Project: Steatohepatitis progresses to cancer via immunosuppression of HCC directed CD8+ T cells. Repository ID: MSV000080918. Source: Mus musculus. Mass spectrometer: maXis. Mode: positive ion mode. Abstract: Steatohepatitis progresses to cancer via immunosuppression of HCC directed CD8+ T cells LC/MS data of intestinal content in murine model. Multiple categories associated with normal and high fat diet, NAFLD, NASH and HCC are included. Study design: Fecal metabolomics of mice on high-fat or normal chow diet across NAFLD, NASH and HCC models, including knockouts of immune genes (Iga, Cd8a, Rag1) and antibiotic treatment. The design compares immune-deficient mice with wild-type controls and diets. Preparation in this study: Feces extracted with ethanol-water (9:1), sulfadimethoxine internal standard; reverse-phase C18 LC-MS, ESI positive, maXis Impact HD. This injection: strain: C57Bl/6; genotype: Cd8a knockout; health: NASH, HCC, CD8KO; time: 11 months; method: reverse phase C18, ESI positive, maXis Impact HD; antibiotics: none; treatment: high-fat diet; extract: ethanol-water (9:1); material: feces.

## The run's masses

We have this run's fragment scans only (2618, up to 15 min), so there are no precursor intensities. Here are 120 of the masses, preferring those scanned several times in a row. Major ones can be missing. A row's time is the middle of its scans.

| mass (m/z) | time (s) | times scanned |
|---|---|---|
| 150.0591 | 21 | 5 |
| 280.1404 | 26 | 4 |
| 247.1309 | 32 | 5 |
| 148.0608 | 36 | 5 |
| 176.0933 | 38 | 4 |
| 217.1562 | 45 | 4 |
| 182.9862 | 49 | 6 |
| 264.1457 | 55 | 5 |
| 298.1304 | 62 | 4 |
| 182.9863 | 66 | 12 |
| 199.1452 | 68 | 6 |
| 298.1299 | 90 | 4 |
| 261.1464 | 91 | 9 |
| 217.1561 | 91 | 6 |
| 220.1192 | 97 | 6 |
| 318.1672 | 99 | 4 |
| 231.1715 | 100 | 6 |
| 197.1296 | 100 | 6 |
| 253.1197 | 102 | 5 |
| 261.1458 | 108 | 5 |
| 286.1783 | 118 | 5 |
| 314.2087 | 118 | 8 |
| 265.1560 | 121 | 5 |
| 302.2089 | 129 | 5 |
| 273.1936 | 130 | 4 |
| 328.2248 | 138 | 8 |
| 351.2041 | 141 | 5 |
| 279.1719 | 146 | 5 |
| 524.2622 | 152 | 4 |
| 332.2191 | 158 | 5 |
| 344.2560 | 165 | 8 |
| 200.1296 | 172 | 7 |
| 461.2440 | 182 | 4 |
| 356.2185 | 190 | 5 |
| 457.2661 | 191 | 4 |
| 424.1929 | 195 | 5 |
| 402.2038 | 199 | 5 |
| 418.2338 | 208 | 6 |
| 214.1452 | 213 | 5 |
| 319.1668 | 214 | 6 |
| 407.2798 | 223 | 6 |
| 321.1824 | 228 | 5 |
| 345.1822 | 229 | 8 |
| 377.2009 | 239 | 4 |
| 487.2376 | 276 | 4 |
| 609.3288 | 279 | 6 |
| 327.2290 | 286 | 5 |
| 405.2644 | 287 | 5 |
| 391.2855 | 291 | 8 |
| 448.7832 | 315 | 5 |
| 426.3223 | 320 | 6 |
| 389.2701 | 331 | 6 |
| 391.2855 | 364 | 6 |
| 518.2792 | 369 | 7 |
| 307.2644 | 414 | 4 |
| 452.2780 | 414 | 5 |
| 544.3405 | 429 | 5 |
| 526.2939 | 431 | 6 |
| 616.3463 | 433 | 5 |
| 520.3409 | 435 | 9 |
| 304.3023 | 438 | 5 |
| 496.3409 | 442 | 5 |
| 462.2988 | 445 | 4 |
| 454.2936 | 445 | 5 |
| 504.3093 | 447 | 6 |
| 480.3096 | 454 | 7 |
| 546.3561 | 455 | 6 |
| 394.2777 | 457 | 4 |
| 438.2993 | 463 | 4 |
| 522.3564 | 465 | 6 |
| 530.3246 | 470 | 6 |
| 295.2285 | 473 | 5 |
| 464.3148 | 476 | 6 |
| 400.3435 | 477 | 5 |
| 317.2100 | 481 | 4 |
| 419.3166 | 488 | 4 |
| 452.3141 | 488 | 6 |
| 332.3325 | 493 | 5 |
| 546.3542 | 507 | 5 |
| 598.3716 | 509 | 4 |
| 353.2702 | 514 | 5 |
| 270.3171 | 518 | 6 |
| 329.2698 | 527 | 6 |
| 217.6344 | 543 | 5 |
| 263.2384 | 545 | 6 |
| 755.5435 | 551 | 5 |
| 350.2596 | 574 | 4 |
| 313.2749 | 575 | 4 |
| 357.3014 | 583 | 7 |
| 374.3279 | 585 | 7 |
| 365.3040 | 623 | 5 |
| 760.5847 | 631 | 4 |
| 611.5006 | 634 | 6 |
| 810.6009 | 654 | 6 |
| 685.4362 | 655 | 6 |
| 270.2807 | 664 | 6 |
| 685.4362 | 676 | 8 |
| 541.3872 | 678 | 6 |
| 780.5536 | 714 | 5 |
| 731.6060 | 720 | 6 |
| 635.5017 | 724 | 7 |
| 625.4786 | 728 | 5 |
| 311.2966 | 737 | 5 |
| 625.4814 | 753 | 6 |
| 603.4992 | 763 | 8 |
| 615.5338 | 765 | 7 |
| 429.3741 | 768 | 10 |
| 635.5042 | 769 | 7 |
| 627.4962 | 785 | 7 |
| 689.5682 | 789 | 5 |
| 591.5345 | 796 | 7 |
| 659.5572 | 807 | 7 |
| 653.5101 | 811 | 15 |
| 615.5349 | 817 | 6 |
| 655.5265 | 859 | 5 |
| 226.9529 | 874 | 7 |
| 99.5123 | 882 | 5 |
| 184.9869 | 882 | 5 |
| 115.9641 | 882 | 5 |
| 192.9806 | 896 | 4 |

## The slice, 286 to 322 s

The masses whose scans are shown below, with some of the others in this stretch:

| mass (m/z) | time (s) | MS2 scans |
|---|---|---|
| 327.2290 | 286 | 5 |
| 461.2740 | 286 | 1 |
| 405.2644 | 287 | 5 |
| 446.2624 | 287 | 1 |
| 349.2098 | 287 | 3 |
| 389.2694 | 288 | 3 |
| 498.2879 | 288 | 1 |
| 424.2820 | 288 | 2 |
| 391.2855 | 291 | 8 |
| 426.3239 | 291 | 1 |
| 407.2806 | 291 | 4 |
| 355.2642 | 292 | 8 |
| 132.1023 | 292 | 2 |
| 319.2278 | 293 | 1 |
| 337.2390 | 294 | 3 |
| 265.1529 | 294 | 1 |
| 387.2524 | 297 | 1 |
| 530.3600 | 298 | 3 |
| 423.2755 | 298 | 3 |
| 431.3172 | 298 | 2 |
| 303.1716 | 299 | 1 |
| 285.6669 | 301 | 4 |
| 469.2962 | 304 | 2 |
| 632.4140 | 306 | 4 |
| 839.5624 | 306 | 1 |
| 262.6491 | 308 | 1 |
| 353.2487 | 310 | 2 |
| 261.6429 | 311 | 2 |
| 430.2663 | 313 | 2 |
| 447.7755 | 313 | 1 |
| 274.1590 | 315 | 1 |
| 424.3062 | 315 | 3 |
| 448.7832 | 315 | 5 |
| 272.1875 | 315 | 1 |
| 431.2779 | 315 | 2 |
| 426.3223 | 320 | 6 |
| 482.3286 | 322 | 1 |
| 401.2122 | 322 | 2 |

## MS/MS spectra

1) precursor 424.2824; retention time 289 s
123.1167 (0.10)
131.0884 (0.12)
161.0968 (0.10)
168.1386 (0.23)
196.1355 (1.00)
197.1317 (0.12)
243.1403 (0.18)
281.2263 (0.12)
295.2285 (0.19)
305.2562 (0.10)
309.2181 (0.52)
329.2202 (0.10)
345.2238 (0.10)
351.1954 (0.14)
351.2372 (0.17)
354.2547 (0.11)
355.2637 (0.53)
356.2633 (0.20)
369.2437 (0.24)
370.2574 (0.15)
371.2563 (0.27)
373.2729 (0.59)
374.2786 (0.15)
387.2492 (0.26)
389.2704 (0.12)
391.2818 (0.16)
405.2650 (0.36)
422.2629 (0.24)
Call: Likely formula C22H37N3O5 ([M+H]+, ion C22H38N3O5+). This scan alone may not settle the call.
Assigned peaks:
  123.1167 C9H15+
  161.0968 C11H13O+
  168.1386 C10H18NO+
  196.1355 C11H18NO2+
  197.1317 C15H17+
  281.2263 C21H29+
  295.2285 C18H31O3+ (C4H7N3O2 lost)
  309.2181 C17H29N2O3+ (C5H9NO2 lost)
  351.1954 C18H27N2O5+ (C4H11N lost)
  370.2574 C20H36NO5+ (C2H2N2 lost)
  371.2563 C19H35N2O5+ (C3H3N lost)

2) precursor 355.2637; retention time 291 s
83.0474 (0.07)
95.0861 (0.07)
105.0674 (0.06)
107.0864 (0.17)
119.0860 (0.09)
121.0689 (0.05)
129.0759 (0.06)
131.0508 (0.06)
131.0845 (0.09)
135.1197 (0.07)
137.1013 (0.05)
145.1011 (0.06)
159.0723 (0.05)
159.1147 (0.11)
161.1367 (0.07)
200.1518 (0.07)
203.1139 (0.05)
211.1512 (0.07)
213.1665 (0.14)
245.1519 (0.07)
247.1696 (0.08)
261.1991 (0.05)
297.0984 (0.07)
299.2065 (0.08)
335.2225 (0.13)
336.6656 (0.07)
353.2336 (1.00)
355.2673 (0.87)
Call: Ion formula probably C24H35O2+. Possibly formed in the source.

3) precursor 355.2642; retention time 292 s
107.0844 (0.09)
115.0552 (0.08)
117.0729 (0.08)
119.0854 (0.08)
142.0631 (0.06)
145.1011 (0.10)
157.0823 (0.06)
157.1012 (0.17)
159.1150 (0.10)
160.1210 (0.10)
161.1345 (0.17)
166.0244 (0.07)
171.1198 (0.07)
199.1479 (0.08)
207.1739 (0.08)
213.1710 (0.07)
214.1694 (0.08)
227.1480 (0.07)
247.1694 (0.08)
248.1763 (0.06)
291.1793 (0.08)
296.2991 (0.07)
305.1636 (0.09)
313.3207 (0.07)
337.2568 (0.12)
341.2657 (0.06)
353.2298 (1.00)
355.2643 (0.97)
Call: Ion formula probably C24H35O2+. Possibly formed in the source.

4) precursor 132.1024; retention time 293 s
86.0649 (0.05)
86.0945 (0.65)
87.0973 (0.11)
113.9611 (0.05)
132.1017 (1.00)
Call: Ion formula C6H14NO2+; adduct and structure open. This scan alone may not settle the call.

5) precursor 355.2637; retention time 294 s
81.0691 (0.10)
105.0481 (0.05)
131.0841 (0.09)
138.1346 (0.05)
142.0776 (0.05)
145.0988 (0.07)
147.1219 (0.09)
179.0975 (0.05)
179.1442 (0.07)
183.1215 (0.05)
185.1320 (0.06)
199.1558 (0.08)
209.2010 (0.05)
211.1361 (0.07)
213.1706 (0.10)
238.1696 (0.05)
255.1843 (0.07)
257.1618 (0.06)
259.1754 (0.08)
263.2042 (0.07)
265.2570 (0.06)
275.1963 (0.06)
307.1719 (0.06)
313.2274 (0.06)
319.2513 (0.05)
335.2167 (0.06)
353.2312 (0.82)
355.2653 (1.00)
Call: Ion formula probably C24H35O2+. Possibly formed in the source.

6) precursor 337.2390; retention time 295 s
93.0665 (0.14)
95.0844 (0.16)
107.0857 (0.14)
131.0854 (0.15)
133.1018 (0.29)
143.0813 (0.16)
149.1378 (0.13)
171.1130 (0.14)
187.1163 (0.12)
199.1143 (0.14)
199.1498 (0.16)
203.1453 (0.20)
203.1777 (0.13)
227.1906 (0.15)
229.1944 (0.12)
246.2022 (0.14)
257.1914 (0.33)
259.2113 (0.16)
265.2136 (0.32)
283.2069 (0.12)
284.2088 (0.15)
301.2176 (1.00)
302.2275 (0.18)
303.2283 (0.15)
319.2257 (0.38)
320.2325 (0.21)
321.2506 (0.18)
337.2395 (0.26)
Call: Ion formula C20H33O4+; adduct and structure open.

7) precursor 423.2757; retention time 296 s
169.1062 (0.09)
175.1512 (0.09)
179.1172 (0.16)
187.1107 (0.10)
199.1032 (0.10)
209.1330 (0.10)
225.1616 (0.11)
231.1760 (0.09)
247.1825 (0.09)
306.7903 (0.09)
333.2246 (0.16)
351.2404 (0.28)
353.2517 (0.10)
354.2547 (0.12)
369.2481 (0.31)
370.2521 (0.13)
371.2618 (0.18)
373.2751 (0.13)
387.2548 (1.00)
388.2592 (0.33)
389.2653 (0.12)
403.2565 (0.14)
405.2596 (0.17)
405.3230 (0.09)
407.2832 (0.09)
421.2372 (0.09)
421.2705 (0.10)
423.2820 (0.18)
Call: Ion formula probably C24H39O6+.

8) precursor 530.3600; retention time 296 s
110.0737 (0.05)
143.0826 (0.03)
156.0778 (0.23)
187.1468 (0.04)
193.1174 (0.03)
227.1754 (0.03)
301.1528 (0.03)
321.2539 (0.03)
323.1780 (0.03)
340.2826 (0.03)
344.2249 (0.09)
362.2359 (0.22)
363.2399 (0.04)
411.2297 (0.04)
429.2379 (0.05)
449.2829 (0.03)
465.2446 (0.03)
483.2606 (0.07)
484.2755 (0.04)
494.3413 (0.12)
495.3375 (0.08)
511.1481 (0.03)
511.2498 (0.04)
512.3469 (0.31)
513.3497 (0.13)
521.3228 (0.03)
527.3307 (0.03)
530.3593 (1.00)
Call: Likely formula C30H47N3O5 ([M+H]+, ion C30H48N3O5+).
Assigned peaks:
  143.0826 C6H11N2O2+
  156.0778 C6H10N3O2+
  193.1174 C7H17N2O4+
  227.1754 C12H23N2O2+
  321.2539 C19H33N2O2+
  344.2249 C21H30NO3+ (C9H18N2O2 lost)
  362.2359 C21H32NO4+ (C9H16N2O lost)
  429.2379 C24H33N2O5+ (C6H15N lost)
  449.2829 C28H37N2O3+
  494.3413 C30H44N3O3+ (2 H2O lost)
  512.3469 C30H46N3O4+ (H2O lost)
  530.3593 C30H48N3O5+ (precursor)

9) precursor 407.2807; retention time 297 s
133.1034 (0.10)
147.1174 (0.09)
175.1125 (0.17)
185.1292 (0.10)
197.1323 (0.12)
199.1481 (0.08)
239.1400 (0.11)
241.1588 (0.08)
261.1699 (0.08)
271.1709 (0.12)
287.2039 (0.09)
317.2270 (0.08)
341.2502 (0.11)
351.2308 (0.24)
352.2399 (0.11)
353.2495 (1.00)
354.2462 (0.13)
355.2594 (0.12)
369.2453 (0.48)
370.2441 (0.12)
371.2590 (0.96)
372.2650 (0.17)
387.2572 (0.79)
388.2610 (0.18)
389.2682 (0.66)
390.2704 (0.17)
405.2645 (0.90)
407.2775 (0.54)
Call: Ion formula C24H39O5+; adduct and structure open.

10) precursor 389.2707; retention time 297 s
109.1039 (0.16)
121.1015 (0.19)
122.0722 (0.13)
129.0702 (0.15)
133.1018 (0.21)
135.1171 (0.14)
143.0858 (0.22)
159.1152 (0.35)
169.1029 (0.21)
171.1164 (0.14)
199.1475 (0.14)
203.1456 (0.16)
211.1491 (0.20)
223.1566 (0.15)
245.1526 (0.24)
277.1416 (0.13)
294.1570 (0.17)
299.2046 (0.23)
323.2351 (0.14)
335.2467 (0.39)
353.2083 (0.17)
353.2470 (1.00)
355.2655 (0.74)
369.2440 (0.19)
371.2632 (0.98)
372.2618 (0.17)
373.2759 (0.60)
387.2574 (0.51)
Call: Likely formula C24H36O4 ([M+H]+, ion C24H37O4+).

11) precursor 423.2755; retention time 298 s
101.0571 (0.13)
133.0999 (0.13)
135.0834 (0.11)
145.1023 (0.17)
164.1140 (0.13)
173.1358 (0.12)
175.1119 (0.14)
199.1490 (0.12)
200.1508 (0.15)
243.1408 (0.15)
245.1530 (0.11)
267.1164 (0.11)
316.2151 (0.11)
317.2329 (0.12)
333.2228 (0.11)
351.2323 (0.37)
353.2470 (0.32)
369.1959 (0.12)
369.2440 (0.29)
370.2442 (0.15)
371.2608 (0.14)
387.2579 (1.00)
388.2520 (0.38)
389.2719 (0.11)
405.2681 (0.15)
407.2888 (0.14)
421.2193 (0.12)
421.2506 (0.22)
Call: Ion formula C24H39O6+; adduct and structure open.

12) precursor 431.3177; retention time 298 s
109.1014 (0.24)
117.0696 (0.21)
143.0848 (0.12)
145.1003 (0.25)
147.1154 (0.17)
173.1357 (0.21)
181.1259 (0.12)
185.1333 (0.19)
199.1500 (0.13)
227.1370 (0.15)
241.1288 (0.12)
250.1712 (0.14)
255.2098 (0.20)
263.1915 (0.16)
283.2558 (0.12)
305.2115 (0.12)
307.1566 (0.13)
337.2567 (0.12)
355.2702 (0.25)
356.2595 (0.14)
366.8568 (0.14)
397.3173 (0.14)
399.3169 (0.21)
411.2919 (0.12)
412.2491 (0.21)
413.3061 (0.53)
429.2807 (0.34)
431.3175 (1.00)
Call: Ion formula probably C27H43O4+.

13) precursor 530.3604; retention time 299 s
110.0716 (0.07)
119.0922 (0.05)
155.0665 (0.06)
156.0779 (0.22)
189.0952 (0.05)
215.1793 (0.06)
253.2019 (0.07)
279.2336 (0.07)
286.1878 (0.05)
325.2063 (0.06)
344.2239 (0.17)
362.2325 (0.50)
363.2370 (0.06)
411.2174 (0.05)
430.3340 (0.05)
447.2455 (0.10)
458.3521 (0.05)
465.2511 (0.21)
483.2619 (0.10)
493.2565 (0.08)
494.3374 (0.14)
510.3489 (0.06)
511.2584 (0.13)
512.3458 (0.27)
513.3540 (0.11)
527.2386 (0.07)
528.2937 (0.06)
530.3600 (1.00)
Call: Ion formula probably C30H48N3O5+.
Assigned peaks:
  110.0716 C5H8N3+
  155.0665 C3H11N2O5+
  156.0779 C6H10N3O2+
  215.1793 C16H23+
  279.2336 C18H31O2+
  344.2239 C21H30NO3+ (C9H18N2O2 lost)
  362.2325 C21H32NO4+ (C9H16N2O lost)
  430.3340 C27H44NO3+ (C3H4N2O2 lost)
  494.3374 C30H44N3O3+ (2 H2O lost)
  512.3458 C30H46N3O4+ (H2O lost)
  530.3600 C30H48N3O5+ (precursor)

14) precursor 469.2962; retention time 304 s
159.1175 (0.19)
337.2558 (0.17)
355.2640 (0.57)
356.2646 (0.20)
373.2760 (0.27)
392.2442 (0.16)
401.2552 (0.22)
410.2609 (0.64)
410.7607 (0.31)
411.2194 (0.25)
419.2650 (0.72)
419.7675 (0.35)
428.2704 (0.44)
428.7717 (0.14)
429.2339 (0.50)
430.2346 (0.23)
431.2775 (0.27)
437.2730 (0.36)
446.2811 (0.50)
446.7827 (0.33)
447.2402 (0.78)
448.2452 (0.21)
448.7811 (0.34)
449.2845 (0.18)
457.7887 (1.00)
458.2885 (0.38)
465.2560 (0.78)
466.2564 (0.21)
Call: Ion formula probably C27H42NaO5+. This ion alone may not settle the call. Much of the strong signal is not assigned to this ion.

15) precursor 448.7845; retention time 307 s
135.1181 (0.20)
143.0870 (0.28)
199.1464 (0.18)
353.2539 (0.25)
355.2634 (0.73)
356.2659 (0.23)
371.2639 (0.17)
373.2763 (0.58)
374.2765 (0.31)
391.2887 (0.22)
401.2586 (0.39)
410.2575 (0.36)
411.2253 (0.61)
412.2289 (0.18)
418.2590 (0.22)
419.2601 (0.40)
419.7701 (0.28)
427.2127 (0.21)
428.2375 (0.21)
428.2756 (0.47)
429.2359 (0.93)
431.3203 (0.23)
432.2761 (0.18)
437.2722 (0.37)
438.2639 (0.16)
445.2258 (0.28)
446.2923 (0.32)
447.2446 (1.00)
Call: By mass alone: 143.0870 C11H11+, 135.1181 C10H15+.

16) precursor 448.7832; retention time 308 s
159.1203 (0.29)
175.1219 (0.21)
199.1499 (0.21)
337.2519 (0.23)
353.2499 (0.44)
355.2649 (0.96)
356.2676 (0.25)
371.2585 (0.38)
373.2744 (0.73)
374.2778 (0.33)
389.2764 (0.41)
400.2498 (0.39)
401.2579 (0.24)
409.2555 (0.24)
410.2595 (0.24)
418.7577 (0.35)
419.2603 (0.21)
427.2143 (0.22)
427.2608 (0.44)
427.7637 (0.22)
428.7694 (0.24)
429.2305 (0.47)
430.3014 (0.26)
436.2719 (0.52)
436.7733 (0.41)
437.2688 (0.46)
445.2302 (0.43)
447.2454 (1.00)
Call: No annotation.

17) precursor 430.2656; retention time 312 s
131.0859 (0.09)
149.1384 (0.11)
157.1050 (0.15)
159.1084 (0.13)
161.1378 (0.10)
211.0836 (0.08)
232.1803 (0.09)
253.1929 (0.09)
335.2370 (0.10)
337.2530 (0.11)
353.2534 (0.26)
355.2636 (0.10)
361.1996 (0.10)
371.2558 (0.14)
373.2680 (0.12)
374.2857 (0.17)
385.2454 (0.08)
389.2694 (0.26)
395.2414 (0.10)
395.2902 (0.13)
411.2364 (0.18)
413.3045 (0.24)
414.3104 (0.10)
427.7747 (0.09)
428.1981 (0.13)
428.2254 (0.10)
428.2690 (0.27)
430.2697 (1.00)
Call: Mass differences fit CH3NO to 385.2454. By mass alone: 131.0859 C10H11+.

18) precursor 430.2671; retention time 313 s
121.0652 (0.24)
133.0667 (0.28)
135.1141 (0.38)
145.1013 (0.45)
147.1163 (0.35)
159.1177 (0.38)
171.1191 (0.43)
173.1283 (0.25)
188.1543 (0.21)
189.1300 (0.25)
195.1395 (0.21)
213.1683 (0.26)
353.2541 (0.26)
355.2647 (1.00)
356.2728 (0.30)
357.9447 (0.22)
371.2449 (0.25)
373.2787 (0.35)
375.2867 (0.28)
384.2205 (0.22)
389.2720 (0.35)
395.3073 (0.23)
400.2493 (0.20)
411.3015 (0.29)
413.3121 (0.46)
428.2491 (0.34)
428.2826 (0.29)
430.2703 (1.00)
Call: By mass alone: 159.1177 C12H15+.

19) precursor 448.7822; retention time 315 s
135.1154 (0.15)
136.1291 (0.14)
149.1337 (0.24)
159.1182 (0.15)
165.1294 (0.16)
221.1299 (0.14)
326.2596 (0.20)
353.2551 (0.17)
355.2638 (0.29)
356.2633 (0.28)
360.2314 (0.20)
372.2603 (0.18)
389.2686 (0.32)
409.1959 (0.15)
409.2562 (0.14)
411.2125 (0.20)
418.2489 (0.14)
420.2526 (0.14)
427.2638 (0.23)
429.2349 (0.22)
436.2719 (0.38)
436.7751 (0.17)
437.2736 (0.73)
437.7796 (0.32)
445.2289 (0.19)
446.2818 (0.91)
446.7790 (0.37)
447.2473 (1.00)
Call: By mass alone: 165.1294 C11H17O+, 159.1182 C12H15+, 149.1337 C11H17+.

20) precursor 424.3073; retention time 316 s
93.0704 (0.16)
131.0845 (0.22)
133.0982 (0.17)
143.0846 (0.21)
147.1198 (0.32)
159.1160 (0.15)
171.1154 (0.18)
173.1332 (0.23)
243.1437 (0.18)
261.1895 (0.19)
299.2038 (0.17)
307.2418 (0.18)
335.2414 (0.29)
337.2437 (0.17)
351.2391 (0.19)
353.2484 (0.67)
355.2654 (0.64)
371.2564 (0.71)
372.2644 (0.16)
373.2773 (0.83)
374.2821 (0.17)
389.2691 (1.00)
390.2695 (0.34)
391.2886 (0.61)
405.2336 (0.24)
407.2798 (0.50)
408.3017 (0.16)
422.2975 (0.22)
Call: Ion formula probably C24H42NO5+.

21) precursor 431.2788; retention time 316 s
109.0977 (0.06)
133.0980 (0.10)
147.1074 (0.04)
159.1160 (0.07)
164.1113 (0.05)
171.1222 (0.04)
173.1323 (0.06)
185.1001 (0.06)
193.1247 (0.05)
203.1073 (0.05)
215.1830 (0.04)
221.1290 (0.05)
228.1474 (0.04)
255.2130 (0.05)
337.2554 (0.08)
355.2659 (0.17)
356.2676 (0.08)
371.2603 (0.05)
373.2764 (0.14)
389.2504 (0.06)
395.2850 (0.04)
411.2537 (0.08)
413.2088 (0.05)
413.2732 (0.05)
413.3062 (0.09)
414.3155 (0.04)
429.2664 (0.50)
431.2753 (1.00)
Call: Ion formula C24H40NaO5+; adduct and structure open. This scan alone may not settle the call.

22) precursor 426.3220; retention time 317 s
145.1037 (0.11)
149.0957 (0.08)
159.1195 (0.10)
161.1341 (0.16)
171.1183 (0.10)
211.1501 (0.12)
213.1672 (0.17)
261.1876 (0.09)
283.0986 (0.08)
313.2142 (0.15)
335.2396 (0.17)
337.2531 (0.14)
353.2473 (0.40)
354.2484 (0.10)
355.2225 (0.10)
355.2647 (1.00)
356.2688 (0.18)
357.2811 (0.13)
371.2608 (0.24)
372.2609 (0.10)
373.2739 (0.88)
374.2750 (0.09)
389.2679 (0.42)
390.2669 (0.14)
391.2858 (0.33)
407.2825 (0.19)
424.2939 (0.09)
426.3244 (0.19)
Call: [M+NH4]+ of C24H40O5; probably cholic acid, CC(CCC(=O)O)C1CCC2C3C(O)CC4CC(O)CCC4(C)C3CC(O)C12C or a near isomer.

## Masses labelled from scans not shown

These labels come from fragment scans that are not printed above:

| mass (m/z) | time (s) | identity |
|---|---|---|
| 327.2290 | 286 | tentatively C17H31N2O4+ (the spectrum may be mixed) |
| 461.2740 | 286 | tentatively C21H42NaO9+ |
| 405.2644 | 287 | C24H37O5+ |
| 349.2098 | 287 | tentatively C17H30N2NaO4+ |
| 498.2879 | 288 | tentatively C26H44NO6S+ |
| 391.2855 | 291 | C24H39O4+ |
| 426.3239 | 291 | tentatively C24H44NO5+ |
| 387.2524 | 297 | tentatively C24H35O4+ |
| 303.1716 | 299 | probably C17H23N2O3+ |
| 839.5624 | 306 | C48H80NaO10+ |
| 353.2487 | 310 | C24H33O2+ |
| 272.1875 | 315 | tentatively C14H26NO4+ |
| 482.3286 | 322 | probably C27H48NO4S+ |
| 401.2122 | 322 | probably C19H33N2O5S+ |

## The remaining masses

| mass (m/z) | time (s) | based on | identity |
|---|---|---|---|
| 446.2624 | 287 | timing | probably [M+Na]+ of the molecule that gives 424.2820 (C22H37N3O5) |
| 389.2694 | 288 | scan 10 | probably C24H36O4 [M+H]+ |
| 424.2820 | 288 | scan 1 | probably C22H37N3O5 [M+H]+ |
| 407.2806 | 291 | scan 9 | probably C24H39O5+ |
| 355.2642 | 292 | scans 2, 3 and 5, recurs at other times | tentatively C24H35O2+ (perhaps background, or a peak's tail) |
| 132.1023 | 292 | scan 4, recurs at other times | probably C6H14NO2+ (perhaps background, or a peak's tail) |
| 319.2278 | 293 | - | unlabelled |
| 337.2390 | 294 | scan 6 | probably C20H33O4+ |
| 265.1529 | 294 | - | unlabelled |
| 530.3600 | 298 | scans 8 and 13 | probably C30H47N3O5 [M+H]+ |
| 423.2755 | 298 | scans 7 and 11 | tentatively C24H39O6+ |
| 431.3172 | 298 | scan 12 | tentatively C27H43O4+ |
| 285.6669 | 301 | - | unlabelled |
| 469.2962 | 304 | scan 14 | tentatively C27H42NaO5+ (the spectrum may be mixed) |
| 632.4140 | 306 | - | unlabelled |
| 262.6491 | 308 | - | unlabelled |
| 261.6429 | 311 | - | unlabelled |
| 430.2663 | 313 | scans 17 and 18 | unlabelled |
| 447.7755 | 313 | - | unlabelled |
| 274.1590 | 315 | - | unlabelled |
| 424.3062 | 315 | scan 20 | tentatively C24H42NO5+ |
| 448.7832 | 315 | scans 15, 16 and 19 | unlabelled |
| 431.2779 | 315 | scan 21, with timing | probably [M+Na]+ of the molecule that gives 426.3223 (likely cholic acid or an isomer) |
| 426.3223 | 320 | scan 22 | likely cholic acid or an isomer, C24H40O5 [M+NH4]+ |

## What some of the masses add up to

- At 288 s, 2 masses probably come from one molecule, C22H37N3O5: 424.2820 [M+H]+ and 446.2624 [M+Na]+.
- At 320 s, 2 masses probably come from one molecule, likely cholic acid or an isomer (C24H40O5): 426.3223 [M+NH4]+ and 431.2779 [M+Na]+.